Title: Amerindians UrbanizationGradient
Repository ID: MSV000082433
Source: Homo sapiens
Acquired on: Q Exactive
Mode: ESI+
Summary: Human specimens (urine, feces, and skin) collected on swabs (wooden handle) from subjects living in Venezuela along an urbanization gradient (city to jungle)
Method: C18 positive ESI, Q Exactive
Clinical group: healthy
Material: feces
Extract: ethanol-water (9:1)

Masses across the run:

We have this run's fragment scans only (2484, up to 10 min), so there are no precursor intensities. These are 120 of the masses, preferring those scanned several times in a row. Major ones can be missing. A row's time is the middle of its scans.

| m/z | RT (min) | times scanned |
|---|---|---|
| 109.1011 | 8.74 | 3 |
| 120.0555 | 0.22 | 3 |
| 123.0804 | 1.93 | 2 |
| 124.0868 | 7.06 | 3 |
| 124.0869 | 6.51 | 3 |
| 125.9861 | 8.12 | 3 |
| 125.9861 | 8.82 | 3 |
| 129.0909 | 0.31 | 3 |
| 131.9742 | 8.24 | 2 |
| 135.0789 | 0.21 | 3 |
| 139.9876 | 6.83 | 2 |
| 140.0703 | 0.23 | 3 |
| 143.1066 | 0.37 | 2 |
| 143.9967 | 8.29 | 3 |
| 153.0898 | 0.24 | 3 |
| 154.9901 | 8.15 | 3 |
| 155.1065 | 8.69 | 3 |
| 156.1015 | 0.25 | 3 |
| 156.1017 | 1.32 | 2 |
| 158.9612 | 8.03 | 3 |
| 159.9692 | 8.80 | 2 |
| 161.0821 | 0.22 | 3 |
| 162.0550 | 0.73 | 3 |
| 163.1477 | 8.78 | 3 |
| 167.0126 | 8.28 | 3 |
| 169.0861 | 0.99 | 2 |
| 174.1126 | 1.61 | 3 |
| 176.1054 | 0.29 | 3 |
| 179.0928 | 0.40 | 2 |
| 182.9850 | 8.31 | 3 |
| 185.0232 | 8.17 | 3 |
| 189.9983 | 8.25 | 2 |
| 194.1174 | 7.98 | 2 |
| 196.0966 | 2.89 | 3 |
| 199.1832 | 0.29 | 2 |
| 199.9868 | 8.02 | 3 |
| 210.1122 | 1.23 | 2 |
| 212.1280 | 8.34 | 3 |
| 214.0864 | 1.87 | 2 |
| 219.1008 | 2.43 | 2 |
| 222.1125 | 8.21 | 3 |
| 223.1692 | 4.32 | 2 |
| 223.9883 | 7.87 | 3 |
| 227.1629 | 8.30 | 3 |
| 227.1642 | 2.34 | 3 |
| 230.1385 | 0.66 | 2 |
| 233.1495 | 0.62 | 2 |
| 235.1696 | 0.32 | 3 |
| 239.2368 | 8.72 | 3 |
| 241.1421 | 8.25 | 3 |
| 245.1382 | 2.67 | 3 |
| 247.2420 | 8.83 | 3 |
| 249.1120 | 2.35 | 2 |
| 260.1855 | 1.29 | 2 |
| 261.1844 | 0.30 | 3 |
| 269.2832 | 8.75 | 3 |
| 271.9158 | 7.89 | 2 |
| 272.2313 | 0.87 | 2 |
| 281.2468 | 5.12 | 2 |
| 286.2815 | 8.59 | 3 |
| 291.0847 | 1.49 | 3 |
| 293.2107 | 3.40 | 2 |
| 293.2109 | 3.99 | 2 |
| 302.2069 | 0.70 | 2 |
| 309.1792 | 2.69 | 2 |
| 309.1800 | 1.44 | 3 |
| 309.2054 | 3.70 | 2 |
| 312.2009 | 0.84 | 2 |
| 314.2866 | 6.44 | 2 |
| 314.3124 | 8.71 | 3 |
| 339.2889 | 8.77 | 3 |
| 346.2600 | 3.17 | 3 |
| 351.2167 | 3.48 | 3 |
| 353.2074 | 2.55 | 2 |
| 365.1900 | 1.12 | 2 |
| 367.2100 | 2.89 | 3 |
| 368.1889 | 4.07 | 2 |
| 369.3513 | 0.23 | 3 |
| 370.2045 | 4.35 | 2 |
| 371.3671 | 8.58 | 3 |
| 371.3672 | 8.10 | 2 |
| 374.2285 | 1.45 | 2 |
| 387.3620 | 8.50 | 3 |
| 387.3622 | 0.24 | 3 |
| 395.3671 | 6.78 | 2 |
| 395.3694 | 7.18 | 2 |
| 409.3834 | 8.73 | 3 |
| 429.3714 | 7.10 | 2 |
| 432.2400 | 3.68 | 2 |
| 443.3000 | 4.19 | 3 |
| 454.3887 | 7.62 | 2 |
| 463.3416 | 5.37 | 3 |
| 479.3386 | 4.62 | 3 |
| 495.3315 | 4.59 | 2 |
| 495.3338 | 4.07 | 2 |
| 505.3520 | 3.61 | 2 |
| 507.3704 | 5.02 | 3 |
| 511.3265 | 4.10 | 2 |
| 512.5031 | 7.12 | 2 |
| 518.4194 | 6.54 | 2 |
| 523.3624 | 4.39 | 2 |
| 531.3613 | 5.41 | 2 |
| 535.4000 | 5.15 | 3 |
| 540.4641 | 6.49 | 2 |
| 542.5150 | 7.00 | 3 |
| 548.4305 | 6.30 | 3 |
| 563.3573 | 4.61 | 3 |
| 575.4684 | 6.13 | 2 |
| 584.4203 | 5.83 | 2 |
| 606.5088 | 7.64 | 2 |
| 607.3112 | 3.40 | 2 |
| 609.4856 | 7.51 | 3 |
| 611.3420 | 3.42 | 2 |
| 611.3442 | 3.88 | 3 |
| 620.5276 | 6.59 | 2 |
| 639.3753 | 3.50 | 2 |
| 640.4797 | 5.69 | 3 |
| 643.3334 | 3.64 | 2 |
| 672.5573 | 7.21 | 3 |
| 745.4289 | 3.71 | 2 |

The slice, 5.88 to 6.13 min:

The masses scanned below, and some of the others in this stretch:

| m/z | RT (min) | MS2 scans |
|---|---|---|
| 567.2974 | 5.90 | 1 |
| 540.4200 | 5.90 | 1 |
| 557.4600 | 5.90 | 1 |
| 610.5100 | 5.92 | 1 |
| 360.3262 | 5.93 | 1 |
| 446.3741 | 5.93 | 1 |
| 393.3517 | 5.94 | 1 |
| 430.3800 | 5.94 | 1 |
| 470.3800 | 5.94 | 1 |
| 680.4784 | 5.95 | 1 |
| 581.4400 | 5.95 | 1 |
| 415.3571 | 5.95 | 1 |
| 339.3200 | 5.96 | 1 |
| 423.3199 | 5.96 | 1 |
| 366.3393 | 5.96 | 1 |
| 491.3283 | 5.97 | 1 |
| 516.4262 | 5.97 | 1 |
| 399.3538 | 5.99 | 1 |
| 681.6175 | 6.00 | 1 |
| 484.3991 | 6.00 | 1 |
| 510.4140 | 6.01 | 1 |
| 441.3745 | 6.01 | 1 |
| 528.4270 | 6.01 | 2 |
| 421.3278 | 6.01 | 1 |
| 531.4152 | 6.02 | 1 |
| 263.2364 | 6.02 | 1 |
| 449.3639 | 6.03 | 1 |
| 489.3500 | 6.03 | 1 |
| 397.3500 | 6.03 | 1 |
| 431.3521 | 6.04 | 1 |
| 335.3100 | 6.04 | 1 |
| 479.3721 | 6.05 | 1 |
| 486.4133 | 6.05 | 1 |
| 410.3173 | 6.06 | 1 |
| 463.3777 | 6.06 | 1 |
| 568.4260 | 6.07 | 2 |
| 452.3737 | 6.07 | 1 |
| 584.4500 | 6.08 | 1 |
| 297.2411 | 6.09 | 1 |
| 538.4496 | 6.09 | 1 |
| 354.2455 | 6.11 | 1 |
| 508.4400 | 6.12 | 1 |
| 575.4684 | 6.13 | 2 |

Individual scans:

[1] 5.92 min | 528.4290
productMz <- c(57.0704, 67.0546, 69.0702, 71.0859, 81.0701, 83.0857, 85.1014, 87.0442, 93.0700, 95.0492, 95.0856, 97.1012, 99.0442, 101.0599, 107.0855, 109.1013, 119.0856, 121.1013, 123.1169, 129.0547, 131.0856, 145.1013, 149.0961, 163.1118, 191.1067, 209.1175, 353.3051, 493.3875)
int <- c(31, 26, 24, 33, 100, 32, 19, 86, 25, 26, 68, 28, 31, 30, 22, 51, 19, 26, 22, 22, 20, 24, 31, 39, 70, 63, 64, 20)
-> Peaks explained: 87.0442 C4H7O2+, 81.0701 C6H9+. Tentative composition C30H58NO6+. (p = 0.59)

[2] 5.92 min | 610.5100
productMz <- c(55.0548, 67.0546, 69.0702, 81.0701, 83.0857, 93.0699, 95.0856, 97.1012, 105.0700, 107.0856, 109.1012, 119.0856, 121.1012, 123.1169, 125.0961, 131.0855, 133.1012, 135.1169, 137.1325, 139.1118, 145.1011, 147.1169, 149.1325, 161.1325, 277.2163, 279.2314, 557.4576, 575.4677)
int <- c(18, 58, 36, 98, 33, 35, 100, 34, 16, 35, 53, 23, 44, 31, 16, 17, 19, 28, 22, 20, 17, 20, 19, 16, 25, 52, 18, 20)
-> Low-mass fragments fit 109.1012 C8H13+, 95.0856 C7H11+, 81.0701 C6H9+, 69.0702 C5H9+, 67.0546 C5H7+.

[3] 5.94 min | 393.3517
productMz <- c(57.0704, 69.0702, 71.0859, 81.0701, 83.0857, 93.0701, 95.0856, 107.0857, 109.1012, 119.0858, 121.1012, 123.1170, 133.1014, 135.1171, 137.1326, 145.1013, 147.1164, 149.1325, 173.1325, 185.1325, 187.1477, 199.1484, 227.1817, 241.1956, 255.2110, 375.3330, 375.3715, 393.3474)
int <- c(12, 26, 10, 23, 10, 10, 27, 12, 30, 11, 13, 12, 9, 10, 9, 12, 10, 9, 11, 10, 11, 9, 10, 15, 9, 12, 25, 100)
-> Ranked ion formulas (unconfirmed): C29H45+ 0.63. Assuming C29H45+: assigned ions: 109.1012 C8H13+, 95.0856 C7H11+, 69.0702 C5H9+.

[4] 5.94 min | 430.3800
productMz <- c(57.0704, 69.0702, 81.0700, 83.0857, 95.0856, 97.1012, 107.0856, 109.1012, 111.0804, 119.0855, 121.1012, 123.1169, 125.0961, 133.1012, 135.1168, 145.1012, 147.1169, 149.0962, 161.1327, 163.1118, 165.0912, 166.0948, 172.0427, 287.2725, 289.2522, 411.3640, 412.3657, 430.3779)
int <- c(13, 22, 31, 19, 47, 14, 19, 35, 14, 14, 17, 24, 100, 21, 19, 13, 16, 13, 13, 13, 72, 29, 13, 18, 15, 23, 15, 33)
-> Low-mass fragments fit 123.1169 C9H15+, 109.1012 C8H13+, 95.0856 C7H11+, 81.0700 C6H9+, 69.0702 C5H9+. Ranked ion formulas (unconfirmed): C25H53NO2P+ 0.17.

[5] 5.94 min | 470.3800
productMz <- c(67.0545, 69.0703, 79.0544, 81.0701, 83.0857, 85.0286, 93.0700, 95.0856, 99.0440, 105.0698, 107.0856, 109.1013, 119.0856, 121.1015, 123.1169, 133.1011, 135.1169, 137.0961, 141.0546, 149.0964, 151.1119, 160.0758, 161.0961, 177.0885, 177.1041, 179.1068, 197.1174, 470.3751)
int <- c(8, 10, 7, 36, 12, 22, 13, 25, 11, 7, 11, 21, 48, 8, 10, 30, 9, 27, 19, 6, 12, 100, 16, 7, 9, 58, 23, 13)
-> Low-mass fragments fit 119.0856 C9H11+, 109.1013 C8H13+, 95.0856 C7H11+, 85.0286 C4H5O2+, 81.0701 C6H9+. Ranked ion formulas (unconfirmed): C27H52NO5+ 0.37.

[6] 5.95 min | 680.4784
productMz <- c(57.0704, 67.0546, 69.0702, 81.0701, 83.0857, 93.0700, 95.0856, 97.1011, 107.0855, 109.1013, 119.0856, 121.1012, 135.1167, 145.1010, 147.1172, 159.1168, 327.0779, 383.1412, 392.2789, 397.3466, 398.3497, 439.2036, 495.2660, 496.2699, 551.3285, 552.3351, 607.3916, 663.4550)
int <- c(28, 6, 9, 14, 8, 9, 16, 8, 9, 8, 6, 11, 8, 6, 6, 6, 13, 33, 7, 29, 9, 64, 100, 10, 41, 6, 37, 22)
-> Mass differences fit NH3 to 663.4550. Fragment formulas: 607.3916 C38H56O4P+, 551.3285 C34H48O4P+, 495.2660 C30H40O4P+, 439.2036 C26H32O4P+. Likely Tris(2,4-di-tert-butylphenyl)phosphate, CC(C)(C)c1ccc(OP(=O)(Oc2ccc(C(C)(C)C)cc2C(C)(C)C)Oc2ccc(C(C)(C)C)cc2C(C)(C)C)c(C(C)(C)C)c1 (C42H63O4P, [M+NH4]+). (p = 0.80).
Structure candidates for C42H63O4P [M+NH4]+, most likely first: Tris(2,4-di-tert-butylphenyl)phosphate, CC(C)(C)c1ccc(OP(=O)(Oc2ccc(C(C)(C)C)cc2C(C)(C)C)Oc2ccc(C(C)(C)C)cc2C(C)(C)C)c(C(C)(C)C)c1 (80%); none of these (20%)

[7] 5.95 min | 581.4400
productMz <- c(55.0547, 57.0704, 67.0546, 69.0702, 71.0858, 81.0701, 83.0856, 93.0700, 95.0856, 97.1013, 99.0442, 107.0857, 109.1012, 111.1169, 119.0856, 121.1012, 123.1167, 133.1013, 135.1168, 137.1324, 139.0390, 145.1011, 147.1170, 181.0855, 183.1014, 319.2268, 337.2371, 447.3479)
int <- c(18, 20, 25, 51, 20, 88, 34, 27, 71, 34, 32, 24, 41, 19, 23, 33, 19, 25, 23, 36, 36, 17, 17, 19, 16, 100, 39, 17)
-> Ranked ion formulas (unconfirmed): C34H61O7+ 0.62. If right, neutral C34H60O7, [M+H]+. Assuming C34H61O7+: assigned product ions: 319.2268 C20H31O3+, 81.0701 C6H9+. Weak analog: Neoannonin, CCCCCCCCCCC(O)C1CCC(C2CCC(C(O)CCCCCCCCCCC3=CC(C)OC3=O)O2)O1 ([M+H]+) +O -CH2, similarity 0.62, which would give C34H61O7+.

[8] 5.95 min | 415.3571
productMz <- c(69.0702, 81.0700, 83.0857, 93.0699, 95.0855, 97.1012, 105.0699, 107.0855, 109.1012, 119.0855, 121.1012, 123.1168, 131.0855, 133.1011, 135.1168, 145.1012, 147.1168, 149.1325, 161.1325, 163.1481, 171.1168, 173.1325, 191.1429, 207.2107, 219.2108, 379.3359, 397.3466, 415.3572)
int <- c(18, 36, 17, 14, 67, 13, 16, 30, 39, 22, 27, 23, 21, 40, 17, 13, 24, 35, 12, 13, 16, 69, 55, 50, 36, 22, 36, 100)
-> Peaks explained: 207.2107 C15H27+, 191.1429 C13H19O+, 173.1325 C13H17+, 95.0855 C7H11+. Tentative composition C28H47O2+. (p = 0.75)

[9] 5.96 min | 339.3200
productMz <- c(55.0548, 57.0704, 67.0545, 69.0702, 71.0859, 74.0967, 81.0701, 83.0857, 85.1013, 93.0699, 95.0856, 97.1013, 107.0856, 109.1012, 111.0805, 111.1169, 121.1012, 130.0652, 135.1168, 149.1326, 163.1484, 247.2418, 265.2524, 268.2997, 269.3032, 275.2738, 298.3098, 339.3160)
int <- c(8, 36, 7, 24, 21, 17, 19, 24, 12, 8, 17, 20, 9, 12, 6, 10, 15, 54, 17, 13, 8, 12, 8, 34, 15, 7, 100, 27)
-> Low-mass fragments fit 130.0652 C9H8N+, 83.0857 C6H11+, 71.0859 C5H11+, 69.0702 C5H9+, 57.0704 C4H9+. Commonly read as 130.0652 (indole methylene), though other structures fit.

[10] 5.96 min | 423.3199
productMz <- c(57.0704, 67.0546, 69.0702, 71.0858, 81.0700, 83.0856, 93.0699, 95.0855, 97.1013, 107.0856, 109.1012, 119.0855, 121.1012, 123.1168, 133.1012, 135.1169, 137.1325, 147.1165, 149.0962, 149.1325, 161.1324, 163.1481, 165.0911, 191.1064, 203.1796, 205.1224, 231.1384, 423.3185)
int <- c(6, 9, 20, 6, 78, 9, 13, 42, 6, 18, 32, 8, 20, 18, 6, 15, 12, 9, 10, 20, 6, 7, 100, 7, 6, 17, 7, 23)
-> Low-mass fragments fit 149.1325 C11H17+, 109.1012 C8H13+, 95.0855 C7H11+, 81.0700 C6H9+, 69.0702 C5H9+. Ranked ion formulas (unconfirmed): C24H43N2O4+ 0.42.

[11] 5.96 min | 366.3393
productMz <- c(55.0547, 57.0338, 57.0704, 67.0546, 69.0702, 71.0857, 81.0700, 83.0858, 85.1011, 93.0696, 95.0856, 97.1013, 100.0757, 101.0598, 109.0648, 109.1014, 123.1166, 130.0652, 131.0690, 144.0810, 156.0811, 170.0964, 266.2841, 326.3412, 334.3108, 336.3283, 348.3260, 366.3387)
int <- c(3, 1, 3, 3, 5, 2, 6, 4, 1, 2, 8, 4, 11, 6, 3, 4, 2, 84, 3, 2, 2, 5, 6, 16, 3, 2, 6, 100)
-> Tentative composition C23H44NO2+. This scan alone may not settle the call.

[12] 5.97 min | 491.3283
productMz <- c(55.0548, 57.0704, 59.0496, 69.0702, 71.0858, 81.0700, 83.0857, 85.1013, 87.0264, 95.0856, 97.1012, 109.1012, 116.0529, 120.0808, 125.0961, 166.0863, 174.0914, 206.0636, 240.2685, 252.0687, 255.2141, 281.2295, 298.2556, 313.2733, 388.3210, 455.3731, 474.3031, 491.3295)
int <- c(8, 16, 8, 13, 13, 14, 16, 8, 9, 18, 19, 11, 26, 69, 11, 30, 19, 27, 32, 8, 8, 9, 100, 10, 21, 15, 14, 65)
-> Mass differences fit NH3 to 474.3031. Peaks explained: 298.2556 C18H36NS+, 240.2685 C16H34N+, 166.0863 C9H12NO2+, 120.0808 C8H10N+. Ion C28H47N2O3S+, likely [M+H]+ of C28H46N2O3S; structure open. (p = 0.89).
Structure candidates for C28H46N2O3S [M+H]+, most likely first: CCCCCCCCCCCCCCCC1NC(C(=O)NC(Cc2ccccc2)C(=O)O)CS1 (in silico) (17%); none of these (83%)

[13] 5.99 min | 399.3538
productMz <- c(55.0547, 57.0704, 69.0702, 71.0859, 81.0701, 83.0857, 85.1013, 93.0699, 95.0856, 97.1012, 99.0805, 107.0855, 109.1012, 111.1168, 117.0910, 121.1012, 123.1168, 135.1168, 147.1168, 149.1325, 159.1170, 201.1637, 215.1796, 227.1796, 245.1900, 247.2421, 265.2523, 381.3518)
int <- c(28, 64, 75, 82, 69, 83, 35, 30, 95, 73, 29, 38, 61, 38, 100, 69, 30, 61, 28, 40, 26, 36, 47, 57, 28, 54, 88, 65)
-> Low-mass fragments fit 97.1012 C7H13+, 95.0856 C7H11+, 83.0857 C6H11+, 71.0859 C5H11+, 69.0702 C5H9+.

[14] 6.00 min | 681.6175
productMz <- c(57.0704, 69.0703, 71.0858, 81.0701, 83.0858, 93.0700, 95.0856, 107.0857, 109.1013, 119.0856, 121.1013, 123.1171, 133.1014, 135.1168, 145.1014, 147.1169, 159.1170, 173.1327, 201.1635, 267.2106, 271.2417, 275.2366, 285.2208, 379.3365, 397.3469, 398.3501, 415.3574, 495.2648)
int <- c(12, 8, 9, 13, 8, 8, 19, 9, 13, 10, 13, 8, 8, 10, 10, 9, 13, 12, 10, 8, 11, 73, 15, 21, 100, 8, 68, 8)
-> Ranked ion formulas (unconfirmed): C46H81O3+ 0.66. If right, neutral C46H80O3, [M+H]+. Assuming C46H81O3+: assigned product ions: 415.3574 C28H47O2+, 397.3469 C28H45O+, 379.3365 C28H43+, 285.2208 C20H29O+, 275.2366 C19H31O+, 95.0856 C7H11+.

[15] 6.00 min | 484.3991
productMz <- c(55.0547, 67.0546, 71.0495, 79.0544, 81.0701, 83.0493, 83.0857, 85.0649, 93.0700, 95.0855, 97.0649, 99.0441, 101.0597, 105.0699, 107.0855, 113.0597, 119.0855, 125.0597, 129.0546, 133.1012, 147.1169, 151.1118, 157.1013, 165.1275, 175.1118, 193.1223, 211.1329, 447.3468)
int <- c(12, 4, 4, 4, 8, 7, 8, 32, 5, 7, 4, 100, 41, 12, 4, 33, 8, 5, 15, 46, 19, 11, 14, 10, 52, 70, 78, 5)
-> Fragment formulas: 211.1329 C12H19O3+, 193.1223 C12H17O2+, 175.1118 C12H15O+, 99.0441 C5H7O2+. Ion C28H54NO5+, likely [M+NH4]+ of C28H50O5; structure open. (p = 0.96)

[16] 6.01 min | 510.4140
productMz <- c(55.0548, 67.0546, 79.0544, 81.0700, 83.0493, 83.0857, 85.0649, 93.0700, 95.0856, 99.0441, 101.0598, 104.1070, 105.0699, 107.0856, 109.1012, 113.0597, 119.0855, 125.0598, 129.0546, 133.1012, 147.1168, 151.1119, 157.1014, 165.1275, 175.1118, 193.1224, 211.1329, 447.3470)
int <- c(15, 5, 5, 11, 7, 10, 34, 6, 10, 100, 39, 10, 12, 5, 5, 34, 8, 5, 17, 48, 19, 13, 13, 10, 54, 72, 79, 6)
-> Peaks explained: 211.1329 C12H19O3+, 193.1224 C12H17O2+, 99.0441 C5H7O2+. Ion C30H56NO5+, likely [M+NH4]+ of C30H52O5; structure open. (p = 0.92)

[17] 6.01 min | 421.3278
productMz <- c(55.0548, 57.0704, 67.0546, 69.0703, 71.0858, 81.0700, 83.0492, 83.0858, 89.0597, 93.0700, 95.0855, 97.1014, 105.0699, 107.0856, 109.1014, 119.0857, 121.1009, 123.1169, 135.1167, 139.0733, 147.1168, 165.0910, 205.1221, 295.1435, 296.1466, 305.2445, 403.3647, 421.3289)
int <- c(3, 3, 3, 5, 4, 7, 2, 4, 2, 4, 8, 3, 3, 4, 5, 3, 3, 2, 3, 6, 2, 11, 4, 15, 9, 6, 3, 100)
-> Low-mass fragments fit 109.1014 C8H13+, 95.0855 C7H11+, 83.0858 C6H11+, 81.0700 C6H9+, 69.0703 C5H9+.

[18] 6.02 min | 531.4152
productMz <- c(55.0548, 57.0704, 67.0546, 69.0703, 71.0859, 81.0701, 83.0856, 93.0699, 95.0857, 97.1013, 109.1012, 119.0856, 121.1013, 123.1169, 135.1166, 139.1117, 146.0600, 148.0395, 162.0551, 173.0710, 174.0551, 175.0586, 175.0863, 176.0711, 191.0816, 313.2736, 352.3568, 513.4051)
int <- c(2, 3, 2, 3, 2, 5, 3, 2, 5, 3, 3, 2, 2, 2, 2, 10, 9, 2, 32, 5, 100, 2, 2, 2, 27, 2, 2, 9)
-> Peaks explained: 174.0551 C10H8NO2+, 162.0551 C9H8NO2+. Ion C32H55N2O4+, likely [M+H]+ of C32H54N2O4; structure open. (p = 0.78).
Structure candidates for C32H54N2O4 [M+H]+, most likely first: CCCCCCCCCCCCCCCCCCCCCC(=O)NCCC1(O)C(=O)Nc2ccc(O)cc21 (in silico) (14%); none of these (86%)

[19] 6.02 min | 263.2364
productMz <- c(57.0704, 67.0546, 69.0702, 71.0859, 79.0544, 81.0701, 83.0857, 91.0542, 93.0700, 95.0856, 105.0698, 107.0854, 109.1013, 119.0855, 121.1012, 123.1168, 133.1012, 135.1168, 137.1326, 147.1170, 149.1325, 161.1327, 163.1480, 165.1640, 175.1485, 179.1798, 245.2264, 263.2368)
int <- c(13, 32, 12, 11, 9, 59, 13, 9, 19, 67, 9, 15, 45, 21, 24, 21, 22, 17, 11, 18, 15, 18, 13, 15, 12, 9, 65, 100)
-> Fragment formulas: 245.2264 C18H29+, 95.0856 C7H11+. The ion is C18H31O+. May be an in-source fragment. (p = 1.00)

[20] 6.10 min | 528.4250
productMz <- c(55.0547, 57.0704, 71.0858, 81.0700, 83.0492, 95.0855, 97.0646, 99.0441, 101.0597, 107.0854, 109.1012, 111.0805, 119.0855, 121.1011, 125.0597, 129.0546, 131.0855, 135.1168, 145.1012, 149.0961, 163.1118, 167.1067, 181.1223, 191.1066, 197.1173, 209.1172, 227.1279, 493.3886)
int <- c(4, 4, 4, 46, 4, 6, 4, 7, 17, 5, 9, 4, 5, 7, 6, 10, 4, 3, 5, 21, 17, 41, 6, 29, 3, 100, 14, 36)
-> Fragment formulas: 209.1172 C12H17O3+, 81.0700 C6H9+. Ion C30H58NO6+, likely [M+NH4]+ of C30H54O6; structure open. (p = 0.96)

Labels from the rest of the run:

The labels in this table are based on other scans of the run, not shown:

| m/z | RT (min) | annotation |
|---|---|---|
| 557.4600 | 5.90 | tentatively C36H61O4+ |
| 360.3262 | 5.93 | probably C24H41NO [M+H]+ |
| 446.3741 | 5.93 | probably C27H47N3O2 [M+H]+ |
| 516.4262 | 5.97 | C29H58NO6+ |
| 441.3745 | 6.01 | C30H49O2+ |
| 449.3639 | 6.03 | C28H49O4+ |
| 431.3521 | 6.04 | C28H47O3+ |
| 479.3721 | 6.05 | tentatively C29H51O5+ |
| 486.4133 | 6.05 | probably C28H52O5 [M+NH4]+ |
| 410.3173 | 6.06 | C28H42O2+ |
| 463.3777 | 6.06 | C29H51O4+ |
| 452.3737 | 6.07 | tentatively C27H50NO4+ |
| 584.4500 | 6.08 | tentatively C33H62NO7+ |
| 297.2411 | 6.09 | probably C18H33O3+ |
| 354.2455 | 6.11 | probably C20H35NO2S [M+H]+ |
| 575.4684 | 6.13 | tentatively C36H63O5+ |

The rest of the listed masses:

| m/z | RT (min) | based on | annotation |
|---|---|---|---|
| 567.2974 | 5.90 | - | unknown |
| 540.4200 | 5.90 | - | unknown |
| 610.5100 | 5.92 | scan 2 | unknown |
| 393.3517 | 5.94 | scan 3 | unknown |
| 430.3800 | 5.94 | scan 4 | unknown |
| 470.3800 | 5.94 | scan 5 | unknown |
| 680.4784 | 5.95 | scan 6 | likely Tris(2,4-di-tert-butylphenyl)phosphate, C42H63O4P [M+NH4]+, usually a lab contaminant |
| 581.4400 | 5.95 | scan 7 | unknown |
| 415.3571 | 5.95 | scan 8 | tentatively C28H47O2+ |
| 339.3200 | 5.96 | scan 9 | unknown |
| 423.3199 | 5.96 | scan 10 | unknown |
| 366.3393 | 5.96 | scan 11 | tentatively C23H44NO2+ |
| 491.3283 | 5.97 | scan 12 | probably C28H46N2O3S [M+H]+ |
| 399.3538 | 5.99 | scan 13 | unknown |
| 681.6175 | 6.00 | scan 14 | unknown |
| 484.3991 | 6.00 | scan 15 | probably C28H50O5 [M+NH4]+ |
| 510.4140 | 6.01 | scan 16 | probably C30H52O5 [M+NH4]+ |
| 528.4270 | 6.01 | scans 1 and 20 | probably C30H54O6 [M+NH4]+ |
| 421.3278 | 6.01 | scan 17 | unknown |
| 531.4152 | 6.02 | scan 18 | probably C32H54N2O4 [M+H]+ |
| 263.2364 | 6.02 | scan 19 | C18H31O+ |
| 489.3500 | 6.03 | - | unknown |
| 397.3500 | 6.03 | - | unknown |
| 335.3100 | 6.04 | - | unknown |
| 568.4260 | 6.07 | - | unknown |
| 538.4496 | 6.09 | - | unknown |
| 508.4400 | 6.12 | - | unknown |